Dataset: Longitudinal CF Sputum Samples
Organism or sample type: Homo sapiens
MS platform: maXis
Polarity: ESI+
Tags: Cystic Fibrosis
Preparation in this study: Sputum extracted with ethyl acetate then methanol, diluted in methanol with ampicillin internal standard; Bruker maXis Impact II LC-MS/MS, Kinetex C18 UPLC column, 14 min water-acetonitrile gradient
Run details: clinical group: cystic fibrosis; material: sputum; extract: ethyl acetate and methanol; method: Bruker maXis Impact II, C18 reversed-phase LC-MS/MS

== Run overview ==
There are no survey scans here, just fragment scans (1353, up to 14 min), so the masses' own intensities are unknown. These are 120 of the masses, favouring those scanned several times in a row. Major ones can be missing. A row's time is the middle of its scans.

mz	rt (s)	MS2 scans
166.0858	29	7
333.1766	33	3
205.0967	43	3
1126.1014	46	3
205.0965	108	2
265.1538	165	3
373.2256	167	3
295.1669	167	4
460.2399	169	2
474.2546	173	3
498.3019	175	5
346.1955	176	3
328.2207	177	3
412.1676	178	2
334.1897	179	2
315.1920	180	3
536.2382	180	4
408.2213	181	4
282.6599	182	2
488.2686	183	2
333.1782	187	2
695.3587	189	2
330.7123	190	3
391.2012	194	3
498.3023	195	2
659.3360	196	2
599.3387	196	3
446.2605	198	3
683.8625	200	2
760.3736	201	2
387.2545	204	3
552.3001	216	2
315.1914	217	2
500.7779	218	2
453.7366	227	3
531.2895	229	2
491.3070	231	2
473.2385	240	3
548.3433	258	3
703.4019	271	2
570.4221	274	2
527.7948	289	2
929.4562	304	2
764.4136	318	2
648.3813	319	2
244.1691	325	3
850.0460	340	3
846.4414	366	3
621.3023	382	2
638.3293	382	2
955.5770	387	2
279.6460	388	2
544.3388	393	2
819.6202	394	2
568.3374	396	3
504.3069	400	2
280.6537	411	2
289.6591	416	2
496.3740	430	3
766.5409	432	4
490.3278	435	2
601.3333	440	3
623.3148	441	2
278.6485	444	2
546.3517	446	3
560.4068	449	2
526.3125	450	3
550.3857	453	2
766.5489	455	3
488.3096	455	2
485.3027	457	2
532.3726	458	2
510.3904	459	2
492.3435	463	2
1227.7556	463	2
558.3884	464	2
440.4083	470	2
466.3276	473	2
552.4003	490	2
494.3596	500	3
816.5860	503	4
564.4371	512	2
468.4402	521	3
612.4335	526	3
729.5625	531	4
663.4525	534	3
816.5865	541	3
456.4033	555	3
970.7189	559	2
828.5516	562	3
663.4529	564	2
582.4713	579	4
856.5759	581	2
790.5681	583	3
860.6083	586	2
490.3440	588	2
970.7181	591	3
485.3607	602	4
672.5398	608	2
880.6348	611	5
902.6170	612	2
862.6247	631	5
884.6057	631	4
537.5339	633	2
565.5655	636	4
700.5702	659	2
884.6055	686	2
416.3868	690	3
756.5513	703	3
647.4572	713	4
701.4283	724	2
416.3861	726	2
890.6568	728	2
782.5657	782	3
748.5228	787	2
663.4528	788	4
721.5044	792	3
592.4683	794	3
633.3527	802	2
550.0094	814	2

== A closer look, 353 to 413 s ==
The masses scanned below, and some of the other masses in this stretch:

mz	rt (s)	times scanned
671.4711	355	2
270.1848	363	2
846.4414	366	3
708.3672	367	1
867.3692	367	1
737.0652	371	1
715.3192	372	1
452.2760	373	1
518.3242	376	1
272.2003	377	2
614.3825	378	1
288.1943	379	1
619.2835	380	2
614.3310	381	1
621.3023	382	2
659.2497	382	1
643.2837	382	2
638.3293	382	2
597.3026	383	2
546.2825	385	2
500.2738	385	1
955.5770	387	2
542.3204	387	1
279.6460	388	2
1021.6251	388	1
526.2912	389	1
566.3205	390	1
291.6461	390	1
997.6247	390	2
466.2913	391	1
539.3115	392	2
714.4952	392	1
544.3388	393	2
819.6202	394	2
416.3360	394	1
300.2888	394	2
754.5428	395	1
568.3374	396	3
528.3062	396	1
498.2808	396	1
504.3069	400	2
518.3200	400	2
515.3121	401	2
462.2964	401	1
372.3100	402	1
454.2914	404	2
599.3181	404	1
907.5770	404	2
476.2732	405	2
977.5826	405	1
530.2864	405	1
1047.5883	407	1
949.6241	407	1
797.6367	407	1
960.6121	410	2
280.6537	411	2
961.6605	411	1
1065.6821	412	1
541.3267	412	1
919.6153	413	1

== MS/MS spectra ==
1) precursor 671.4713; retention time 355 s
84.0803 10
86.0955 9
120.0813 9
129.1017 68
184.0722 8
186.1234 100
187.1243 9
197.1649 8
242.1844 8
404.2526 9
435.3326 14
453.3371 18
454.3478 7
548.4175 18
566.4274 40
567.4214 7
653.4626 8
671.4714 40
Likely formula C33H62N6O8 ([M+H]+, ion C33H63N6O8+). (p = 0.77).
Peak assignments:
84.0803 C5H10N+
86.0955 C5H12N+
120.0813 C8H10N+
129.1017 C6H13N2O+
186.1234 C8H16N3O2+
197.1649 C11H21N2O+
454.3478 C21H48N3O7+
548.4175 C30H54N5O4+
566.4274 C30H56N5O5+
567.4214 C29H55N6O5+
671.4714 C33H63N6O8+ precursor

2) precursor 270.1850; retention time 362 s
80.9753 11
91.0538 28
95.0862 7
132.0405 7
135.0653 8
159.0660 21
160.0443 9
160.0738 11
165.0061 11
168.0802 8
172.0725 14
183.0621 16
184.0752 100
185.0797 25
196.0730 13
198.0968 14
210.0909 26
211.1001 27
By mass alone: 95.0862 C7H11+, 91.0538 C7H7+. Possible markers: 91.0538 (benzyl or tropylium). Candidate ion formulas, none certain: C18H24NO+ 0.18.

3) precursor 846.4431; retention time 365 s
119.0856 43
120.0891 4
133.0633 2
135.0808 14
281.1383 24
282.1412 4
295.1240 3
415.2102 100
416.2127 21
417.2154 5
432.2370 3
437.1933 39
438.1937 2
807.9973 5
Best ion formula, uncertain: C48H64NO12+. Another ion of the same compound would help confirm this. (p = 0.64).
Peak assignments:
119.0856 C9H11+
135.0808 C9H11O+
281.1383 C15H21O5+
415.2102 C24H31O6+
437.1933 C26H29O6+

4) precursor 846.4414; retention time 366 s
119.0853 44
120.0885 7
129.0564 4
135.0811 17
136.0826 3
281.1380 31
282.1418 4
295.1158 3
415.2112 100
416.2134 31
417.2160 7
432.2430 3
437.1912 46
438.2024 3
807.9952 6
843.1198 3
Best ion formula, uncertain: C48H64NO12+. Another ion of the same compound would help confirm this. (p = 0.69).
Peak assignments:
119.0853 C9H11+
135.0811 C9H11O+
281.1380 C15H21O5+
415.2112 C24H31O6+
437.1912 C33H25O+

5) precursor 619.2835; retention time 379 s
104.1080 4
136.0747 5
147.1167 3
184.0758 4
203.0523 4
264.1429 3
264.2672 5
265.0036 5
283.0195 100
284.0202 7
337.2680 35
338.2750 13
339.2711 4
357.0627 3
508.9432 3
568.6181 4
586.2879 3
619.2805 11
Tentatively the lipid LPI 18:2 (C27H49O12P, [M+Na]+). A better scan would help confirm this. (p = 0.69)

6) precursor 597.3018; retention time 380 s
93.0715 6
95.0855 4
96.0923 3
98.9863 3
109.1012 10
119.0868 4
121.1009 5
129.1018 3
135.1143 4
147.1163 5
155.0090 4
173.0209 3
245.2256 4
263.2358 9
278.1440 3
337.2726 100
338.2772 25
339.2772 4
Comes out with scan 5, and together they fit one molecule, C27H49O12P, as [M+Na]+ there and [M+H]+ here. Tentatively the lipid LPI 18:2 (C27H49O12P, [M+H]+). (p = 0.64).
Peak assignments:
109.1012 C8H13+
121.1009 C9H13+
147.1163 C11H15+
245.2256 C18H29+
263.2358 C18H31O+
337.2726 C21H37O3+

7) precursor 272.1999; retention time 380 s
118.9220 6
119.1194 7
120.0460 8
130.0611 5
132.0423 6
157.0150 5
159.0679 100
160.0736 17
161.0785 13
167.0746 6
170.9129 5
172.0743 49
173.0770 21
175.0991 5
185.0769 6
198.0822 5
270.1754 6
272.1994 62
[M+H]+ of C18H25NO; best candidate, uncertain: 2-Nonylquinolin-4(1h)-One, CCCCCCCCCc1cc(=O)c2ccccc2[nH]1. (p = 0.61). Class: Quinolines and derivatives. A better scan would help confirm this.
Peak assignments:
159.0679 C10H9NO+•
172.0743 C11H10NO+
272.1994 C18H26NO+ precursor
Candidates for C18H25NO [M+H]+, with the chance of each:
2-Nonylquinolin-4(1h)-One, CCCCCCCCCc1cc(=O)c2ccccc2[nH]1 (61%)
3-methyl-2-octyl-1H-quinolin-4-one, CCCCCCCCc1[nH]c2ccccc2c(=O)c1C (4%)
none of these (35%)

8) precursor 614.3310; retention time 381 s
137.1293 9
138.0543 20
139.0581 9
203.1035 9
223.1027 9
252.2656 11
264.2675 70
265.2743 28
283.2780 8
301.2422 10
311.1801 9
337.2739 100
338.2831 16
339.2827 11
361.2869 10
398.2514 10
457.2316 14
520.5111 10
Candidate ion formulas, none certain: C29H53NNaO9S+ 0.11.

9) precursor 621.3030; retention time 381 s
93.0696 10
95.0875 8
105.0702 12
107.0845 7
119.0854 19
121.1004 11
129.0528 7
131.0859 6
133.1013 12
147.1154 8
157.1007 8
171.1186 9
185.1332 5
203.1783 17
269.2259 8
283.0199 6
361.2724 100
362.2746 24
Likely the lipid LPI 20:4 (C29H49O12P, [M+H]+). (p = 0.83).
Peak assignments:
93.0696 C7H9+
105.0702 C8H9+
107.0845 C8H11+
119.0854 C9H11+
121.1004 C9H13+
131.0859 C10H11+
133.1013 C10H13+
157.1007 C12H13+
203.1783 C15H23+
269.2259 C20H29+
283.0199 C8H12O9P+
361.2724 C23H37O3+

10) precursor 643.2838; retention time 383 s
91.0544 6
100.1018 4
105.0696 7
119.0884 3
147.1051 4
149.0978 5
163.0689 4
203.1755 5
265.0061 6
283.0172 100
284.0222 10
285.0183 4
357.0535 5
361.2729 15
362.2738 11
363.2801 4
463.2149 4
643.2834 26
Elutes with scan 9, and together they fit one molecule, C29H49O12P, as [M+H]+ there and [M+Na]+ here. Likely the lipid LPI 20:4 (C29H49O12P, [M+Na]+). (p = 0.83).
Peak assignments:
91.0544 C7H7+
105.0696 C8H9+
283.0172 C6H13NaO9P+
357.0535 C9H19NaO11P+
361.2729 C23H37O3+
643.2834 C29H49NaO12P+ precursor

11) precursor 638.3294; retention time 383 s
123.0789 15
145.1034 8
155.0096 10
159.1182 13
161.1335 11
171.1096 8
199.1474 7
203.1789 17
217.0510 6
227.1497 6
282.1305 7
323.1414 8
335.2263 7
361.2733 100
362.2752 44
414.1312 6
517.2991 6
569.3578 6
Appears at about the same time as scan 9, and together they fit one molecule, C29H49O12P, as [M+H]+ there and [M+NH4]+ here. Tentatively the lipid LPI 20:4 (C29H49O12P, [M+NH4]+). A better scan would help confirm this. (p = 0.69).
Peak assignments:
155.0096 C3H8O5P+
199.1474 C15H19+
203.1789 C15H23+
361.2733 C23H37O3+

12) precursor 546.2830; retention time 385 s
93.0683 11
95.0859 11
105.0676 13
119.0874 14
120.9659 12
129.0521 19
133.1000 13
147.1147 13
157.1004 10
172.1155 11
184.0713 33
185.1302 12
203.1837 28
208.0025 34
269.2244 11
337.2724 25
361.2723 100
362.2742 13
Tentatively the lipid LPS 20:4 (C26H44NO9P, [M+H]+). A better scan would help confirm this. (p = 0.63).
Peak assignments:
95.0859 C7H11+
133.1000 C10H13+
157.1004 C12H13+
269.2244 C20H29+
337.2724 C21H37O3+
361.2723 C23H37O3+

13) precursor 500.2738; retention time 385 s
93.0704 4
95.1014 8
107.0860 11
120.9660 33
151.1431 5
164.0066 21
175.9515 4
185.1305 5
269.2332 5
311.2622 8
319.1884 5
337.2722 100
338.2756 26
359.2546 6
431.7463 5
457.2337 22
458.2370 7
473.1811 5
Tentatively the lipid LPE 18:2 (C23H44NO7P, [M+Na]+). (p = 0.61).
Peak assignments:
93.0704 C7H9+
107.0860 C8H11+
319.1884 C17H28NaO4+
359.2546 C21H36NaO3+
457.2337 C21H39NaO7P+ (C2H5N lost)

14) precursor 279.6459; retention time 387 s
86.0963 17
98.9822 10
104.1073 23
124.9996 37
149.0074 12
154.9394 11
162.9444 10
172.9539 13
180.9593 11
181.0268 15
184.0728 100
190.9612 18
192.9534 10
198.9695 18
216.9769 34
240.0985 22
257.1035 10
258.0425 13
No annotation.

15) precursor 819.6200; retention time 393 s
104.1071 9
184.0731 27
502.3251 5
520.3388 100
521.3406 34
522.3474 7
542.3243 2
Tentatively the lipid PC 36:2;O (C44H84NO9P, [M+NH4]+). (p = 0.65).
Peak assignments:
104.1071 C5H14NO+
184.0731 C5H15NO4P+
520.3388 C26H51NO7P+

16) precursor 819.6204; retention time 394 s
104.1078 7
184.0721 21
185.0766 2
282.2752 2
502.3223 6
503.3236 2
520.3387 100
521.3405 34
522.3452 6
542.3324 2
Tentatively the lipid PC 36:2;O (C44H84NO9P, [M+NH4]+). (p = 0.65).
Peak assignments:
184.0721 C5H15NO4P+
520.3387 C26H51NO7P+

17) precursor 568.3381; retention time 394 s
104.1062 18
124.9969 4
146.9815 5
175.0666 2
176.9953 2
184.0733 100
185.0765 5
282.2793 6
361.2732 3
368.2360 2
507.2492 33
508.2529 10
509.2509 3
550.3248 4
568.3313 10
Tentatively the lipid LPC 22:6 (C30H50NO7P, [M+H]+). A better scan would help confirm this. (p = 0.69).
Peak assignments:
104.1062 C5H14NO+
184.0733 C5H15NO4P+
282.2793 C18H36NO+

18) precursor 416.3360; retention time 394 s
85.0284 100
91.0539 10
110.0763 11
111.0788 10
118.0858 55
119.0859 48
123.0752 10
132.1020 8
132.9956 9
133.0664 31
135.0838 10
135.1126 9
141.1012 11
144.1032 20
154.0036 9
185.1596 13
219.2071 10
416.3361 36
Tentatively the lipid CAR 16:0;O (C23H45NO5, [M+H]+). (p = 0.58).
Peak assignments:
85.0284 C4H5O2+
91.0539 C7H7+
118.0858 C5H12NO2+
119.0859 C9H11+
132.1020 C6H14NO2+
416.3361 C23H46NO5+ precursor

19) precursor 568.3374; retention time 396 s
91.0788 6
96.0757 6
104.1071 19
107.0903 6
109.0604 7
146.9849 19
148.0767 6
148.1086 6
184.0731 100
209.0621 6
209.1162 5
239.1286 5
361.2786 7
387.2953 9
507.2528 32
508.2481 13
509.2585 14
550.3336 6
Tentatively the lipid LPC 22:6 (C30H50NO7P, [M+H]+). (p = 0.66).
Peak assignments:
104.1071 C5H14NO+
184.0731 C5H15NO4P+
209.1162 C12H17O3+

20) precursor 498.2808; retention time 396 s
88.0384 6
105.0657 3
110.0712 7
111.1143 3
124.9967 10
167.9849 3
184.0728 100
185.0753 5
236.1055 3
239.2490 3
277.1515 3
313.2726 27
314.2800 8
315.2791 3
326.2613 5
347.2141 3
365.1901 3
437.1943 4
Likely formula C22H44NO9P ([M+H]+, ion C22H45NO9P+). (p = 0.84). Class: Glycerophospholipids.
Peak assignments:
88.0384 C3H6NO2+
184.0728 C5H15NO4P+
313.2726 C19H37O3+

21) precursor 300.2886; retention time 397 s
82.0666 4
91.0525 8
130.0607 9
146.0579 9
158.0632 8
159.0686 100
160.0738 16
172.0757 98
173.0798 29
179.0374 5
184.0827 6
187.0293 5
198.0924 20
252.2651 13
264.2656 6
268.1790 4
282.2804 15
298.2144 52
Ion formula C18H38NO2+; adduct and structure open. A better scan would help confirm this. Some main peaks are unassigned, so the spectrum may be mixed.

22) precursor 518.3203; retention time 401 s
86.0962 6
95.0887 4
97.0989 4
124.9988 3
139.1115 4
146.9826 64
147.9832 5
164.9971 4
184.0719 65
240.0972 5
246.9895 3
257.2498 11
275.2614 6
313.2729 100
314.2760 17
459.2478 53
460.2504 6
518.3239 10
Tentatively the lipid LPC 16:0 (C24H50NO7P, [M+Na]+). (p = 0.69).
Peak assignments:
86.0962 C5H12N+
313.2729 C19H37O3+
459.2478 C21H41NaO7P+ (C3H9N lost)
518.3239 C24H50NNaO7P+ precursor

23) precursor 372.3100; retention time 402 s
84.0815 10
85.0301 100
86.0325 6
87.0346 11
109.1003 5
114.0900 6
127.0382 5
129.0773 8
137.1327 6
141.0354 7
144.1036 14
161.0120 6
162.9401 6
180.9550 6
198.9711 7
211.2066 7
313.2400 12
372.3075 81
Ion formula C21H42NO4+; adduct and structure open. Some main peaks are unassigned, so the spectrum may be mixed.

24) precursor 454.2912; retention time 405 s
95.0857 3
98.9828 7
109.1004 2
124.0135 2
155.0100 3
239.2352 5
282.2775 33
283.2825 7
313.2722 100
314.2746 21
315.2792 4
Lipid: LPE 16:0 (C21H44NO7P, [M+H]+). Branching and the place of the chain on the backbone are not determined.
Peak assignments:
239.2352 C16H31O+
282.2775 C18H36NO+
313.2722 C19H37O3+

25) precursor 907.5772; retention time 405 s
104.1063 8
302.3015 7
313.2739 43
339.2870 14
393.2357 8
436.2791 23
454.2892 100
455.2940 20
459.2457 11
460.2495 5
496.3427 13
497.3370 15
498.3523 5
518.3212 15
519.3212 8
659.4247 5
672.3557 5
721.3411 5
Appears at about the same time as scan 24, and the two masses fit one molecule, C21H44NO7P, as [M+H]+ there and [2M+H]+ here. The ion is then C42H89N2O14P2+.
Peak assignments:
104.1063 C5H14NO+
313.2739 C19H37O3+
339.2870 C21H39O3+
393.2357 C21H33N2O5+
436.2791 C21H43NO6P+
519.3212 C23H53O8P2+
659.4247 C30H64N2O11P+

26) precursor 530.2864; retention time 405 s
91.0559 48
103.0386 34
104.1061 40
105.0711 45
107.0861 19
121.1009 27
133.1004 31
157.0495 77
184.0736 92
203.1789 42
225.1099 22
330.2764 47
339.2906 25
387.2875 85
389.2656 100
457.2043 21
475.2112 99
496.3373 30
Best ion formula, uncertain: C26H45NO8P+. (p = 0.66).
Peak assignments:
103.0386 C4H7O3+
104.1061 C5H14NO+
107.0861 C8H11+
121.1009 C9H13+
133.1004 C10H13+
157.0495 C7H9O4+
184.0736 C5H15NO4P+
203.1789 C15H23+
339.2906 C24H37N+•
387.2875 C25H39O3+
389.2656 C24H37O4+

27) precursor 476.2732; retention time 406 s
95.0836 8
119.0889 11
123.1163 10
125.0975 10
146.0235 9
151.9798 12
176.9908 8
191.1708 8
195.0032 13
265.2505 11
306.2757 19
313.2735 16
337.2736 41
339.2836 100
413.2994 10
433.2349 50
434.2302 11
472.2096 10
Elutes with scan 24, and together they fit one molecule, C21H44NO7P, as [M+H]+ there and [M+Na]+ here. That would make the ion C21H44NNaO7P+.

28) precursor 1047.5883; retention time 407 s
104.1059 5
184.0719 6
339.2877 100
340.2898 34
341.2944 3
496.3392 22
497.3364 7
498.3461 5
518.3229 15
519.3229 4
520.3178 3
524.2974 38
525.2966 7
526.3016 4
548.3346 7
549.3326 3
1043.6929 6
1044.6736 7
Best ion formula, uncertain: C48H93N2O18P2+. (p = 0.51).
Peak assignments:
104.1059 C5H14NO+
184.0719 C5H15NO4P+
339.2877 C21H39O3+

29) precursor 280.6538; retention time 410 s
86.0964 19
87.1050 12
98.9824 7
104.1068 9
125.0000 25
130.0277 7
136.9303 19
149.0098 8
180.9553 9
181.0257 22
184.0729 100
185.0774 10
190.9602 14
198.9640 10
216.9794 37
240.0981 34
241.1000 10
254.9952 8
Unassigned.

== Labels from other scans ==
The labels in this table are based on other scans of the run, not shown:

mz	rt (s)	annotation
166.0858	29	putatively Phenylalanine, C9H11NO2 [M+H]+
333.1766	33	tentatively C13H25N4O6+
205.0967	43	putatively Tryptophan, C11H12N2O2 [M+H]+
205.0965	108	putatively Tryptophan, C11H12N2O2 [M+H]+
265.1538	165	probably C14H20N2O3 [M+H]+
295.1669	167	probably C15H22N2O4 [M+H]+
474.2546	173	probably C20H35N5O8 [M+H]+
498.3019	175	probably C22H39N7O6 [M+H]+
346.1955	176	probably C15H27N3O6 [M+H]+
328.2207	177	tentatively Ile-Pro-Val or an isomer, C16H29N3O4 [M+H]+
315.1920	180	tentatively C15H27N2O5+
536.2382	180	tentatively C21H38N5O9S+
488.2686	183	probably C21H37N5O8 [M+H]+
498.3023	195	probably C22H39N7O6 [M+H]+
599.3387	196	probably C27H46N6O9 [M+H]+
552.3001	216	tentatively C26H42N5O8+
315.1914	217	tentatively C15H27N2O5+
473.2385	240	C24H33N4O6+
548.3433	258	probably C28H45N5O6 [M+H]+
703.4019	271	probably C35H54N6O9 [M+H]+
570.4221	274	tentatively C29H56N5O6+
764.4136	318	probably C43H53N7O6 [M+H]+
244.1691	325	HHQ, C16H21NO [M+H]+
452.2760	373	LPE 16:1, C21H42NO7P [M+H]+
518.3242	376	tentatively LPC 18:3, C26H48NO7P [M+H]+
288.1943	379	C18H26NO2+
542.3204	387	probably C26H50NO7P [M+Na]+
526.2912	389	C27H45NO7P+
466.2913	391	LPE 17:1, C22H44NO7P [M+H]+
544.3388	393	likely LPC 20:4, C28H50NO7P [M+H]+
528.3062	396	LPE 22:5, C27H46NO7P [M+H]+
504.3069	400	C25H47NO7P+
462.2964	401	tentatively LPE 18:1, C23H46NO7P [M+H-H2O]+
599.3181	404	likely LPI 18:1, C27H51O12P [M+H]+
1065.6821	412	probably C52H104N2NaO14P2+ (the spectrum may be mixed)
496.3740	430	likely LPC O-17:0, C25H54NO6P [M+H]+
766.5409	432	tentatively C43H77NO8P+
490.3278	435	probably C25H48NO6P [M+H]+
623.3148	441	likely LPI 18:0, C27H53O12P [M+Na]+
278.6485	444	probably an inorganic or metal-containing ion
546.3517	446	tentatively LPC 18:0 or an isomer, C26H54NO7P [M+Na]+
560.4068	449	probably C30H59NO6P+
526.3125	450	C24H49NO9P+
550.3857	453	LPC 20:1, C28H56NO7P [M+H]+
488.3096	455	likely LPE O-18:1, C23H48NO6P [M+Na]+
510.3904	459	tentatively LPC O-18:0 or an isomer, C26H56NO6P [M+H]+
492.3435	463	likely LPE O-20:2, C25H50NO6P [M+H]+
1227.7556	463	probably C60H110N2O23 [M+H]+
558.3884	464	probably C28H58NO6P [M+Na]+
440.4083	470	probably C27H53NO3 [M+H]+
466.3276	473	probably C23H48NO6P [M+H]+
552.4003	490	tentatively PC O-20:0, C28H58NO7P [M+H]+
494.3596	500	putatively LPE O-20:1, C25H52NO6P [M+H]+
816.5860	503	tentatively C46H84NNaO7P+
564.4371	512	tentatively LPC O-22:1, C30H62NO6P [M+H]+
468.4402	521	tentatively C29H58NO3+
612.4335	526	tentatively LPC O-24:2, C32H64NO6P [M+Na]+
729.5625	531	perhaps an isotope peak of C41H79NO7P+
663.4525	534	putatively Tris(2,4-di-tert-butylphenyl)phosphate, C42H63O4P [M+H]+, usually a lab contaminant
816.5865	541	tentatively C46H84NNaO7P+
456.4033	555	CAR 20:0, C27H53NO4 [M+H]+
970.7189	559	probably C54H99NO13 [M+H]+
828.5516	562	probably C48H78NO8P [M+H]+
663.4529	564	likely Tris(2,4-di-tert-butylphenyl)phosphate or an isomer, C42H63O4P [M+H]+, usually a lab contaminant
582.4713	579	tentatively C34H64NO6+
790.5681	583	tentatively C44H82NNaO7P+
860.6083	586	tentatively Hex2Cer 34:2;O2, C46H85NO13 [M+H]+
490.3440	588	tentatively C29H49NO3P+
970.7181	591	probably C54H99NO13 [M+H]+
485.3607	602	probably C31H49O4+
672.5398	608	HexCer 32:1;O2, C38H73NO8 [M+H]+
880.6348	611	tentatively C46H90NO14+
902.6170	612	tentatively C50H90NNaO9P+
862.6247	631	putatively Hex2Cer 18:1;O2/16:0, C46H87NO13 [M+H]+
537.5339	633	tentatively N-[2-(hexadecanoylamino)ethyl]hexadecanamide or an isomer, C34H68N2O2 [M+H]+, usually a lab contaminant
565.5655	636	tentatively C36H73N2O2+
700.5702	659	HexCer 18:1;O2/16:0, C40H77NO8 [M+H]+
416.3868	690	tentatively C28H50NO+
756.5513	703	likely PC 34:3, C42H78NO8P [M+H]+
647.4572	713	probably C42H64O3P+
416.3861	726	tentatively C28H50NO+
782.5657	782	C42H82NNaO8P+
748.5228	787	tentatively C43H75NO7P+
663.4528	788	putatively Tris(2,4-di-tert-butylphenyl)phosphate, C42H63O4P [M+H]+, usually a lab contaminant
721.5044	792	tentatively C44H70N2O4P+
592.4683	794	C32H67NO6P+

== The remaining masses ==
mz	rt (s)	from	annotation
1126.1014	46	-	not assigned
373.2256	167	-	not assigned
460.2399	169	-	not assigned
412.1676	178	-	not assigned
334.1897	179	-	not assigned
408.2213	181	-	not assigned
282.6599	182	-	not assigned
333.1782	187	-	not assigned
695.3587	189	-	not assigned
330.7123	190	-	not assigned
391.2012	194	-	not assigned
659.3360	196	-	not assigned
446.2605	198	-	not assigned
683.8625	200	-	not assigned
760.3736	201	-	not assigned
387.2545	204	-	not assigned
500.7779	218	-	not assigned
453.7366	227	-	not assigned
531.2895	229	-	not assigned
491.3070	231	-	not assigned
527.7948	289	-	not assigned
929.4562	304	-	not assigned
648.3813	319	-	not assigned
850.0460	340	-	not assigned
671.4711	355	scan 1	probably C33H62N6O8 [M+H]+
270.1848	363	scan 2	not assigned
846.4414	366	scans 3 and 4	tentatively C48H64NO12+
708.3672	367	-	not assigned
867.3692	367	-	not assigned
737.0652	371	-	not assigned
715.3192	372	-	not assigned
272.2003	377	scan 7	tentatively 2-Nonylquinolin-4(1h)-One, C18H25NO [M+H]+
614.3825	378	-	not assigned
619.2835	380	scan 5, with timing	probably [M+Na]+ of the molecule that gives 597.3026 (tentatively LPI 18:2)
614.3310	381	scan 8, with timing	probably [M+NH4]+ of the molecule that gives 597.3026 (tentatively LPI 18:2)
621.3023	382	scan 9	likely LPI 20:4, C29H49O12P [M+H]+
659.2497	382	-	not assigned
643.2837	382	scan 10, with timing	probably [M+Na]+ of the molecule that gives 621.3023 (likely LPI 20:4)
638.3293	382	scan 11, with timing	probably [M+NH4]+ of the molecule that gives 621.3023 (likely LPI 20:4)
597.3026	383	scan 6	tentatively LPI 18:2, C27H49O12P [M+H]+
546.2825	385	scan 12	tentatively LPS 20:4, C26H44NO9P [M+H]+
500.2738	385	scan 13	tentatively LPE 18:2, C23H44NO7P [M+Na]+
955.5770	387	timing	probably [2M+H]+ of the molecule that gives 500.2738 (tentatively LPE 18:2)
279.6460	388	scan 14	not assigned
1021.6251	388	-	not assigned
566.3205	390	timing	probably [M+Na]+ of the molecule that gives 544.3388 (likely LPC 20:4)
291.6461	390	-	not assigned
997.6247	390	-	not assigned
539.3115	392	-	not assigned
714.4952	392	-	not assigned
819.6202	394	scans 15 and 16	tentatively PC 36:2;O, C44H84NO9P [M+NH4]+
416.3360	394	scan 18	tentatively CAR 16:0;O, C23H45NO5 [M+H]+
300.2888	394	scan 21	probably C18H38NO2+ (the spectrum may be mixed)
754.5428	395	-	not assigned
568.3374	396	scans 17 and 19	tentatively LPC 22:6, C30H50NO7P [M+H]+
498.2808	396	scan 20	probably C22H44NO9P [M+H]+
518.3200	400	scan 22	tentatively LPC 16:0, C24H50NO7P [M+Na]+
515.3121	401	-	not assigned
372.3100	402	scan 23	probably C21H42NO4+ (the spectrum may be mixed)
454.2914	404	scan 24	LPE 16:0, C21H44NO7P [M+H]+
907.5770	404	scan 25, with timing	probably [2M+H]+ of the molecule that gives 454.2914 (LPE 16:0)
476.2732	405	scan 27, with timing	probably [M+Na]+ of the molecule that gives 454.2914 (LPE 16:0)
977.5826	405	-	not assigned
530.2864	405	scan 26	tentatively C26H45NO8P+
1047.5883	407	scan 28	tentatively C48H93N2O18P2+
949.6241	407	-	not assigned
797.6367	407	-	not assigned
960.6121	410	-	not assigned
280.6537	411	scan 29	not assigned
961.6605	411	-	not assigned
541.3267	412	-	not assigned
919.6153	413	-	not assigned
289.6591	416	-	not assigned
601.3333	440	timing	probably [M+H]+ of the molecule that gives 623.3148 (likely LPI 18:0)
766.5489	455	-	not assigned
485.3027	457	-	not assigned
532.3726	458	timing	probably [M+Na]+ of the molecule that gives 510.3904 (tentatively LPC O-18:0 or an isomer)
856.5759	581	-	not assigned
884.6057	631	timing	probably [M+Na]+ of the molecule that gives 862.6247 (putatively Hex2Cer 18:1;O2/16:0)
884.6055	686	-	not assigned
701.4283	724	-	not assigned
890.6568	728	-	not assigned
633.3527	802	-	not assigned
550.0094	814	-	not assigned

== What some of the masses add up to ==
- At 382 s, 3 masses probably come from one molecule, likely LPI 20:4 (C29H49O12P): 621.3023 [M+H]+, 643.2837 [M+Na]+ and 638.3293 [M+NH4]+.
- At 383 s, 3 masses probably come from one molecule, tentatively LPI 18:2 (C27H49O12P): 597.3026 [M+H]+, 619.2835 [M+Na]+ and 614.3310 [M+NH4]+.
- At 385 s, 2 masses probably come from one molecule, tentatively LPE 18:2 (C23H44NO7P): 500.2738 [M+Na]+ and 955.5770 [2M+H]+.
- At 393 s, 2 masses probably come from one molecule, likely LPC 20:4 (C28H50NO7P): 544.3388 [M+H]+ and 566.3205 [M+Na]+.
- At 404 s, 3 masses probably come from one molecule, LPE 16:0 (C21H44NO7P): 454.2914 [M+H]+, 476.2732 [M+Na]+ and 907.5770 [2M+H]+.
- At 441 s, 2 masses probably come from one molecule, likely LPI 18:0 (C27H53O12P): 623.3148 [M+Na]+ and 601.3333 [M+H]+.
- At 459 s, 2 masses probably come from one molecule, tentatively LPC O-18:0 or an isomer (C26H56NO6P): 510.3904 [M+H]+ and 532.3726 [M+Na]+.
- At 631 s, 2 masses probably come from one molecule, putatively Hex2Cer 18:1;O2/16:0 (C46H87NO13): 862.6247 [M+H]+ and 884.6057 [M+Na]+.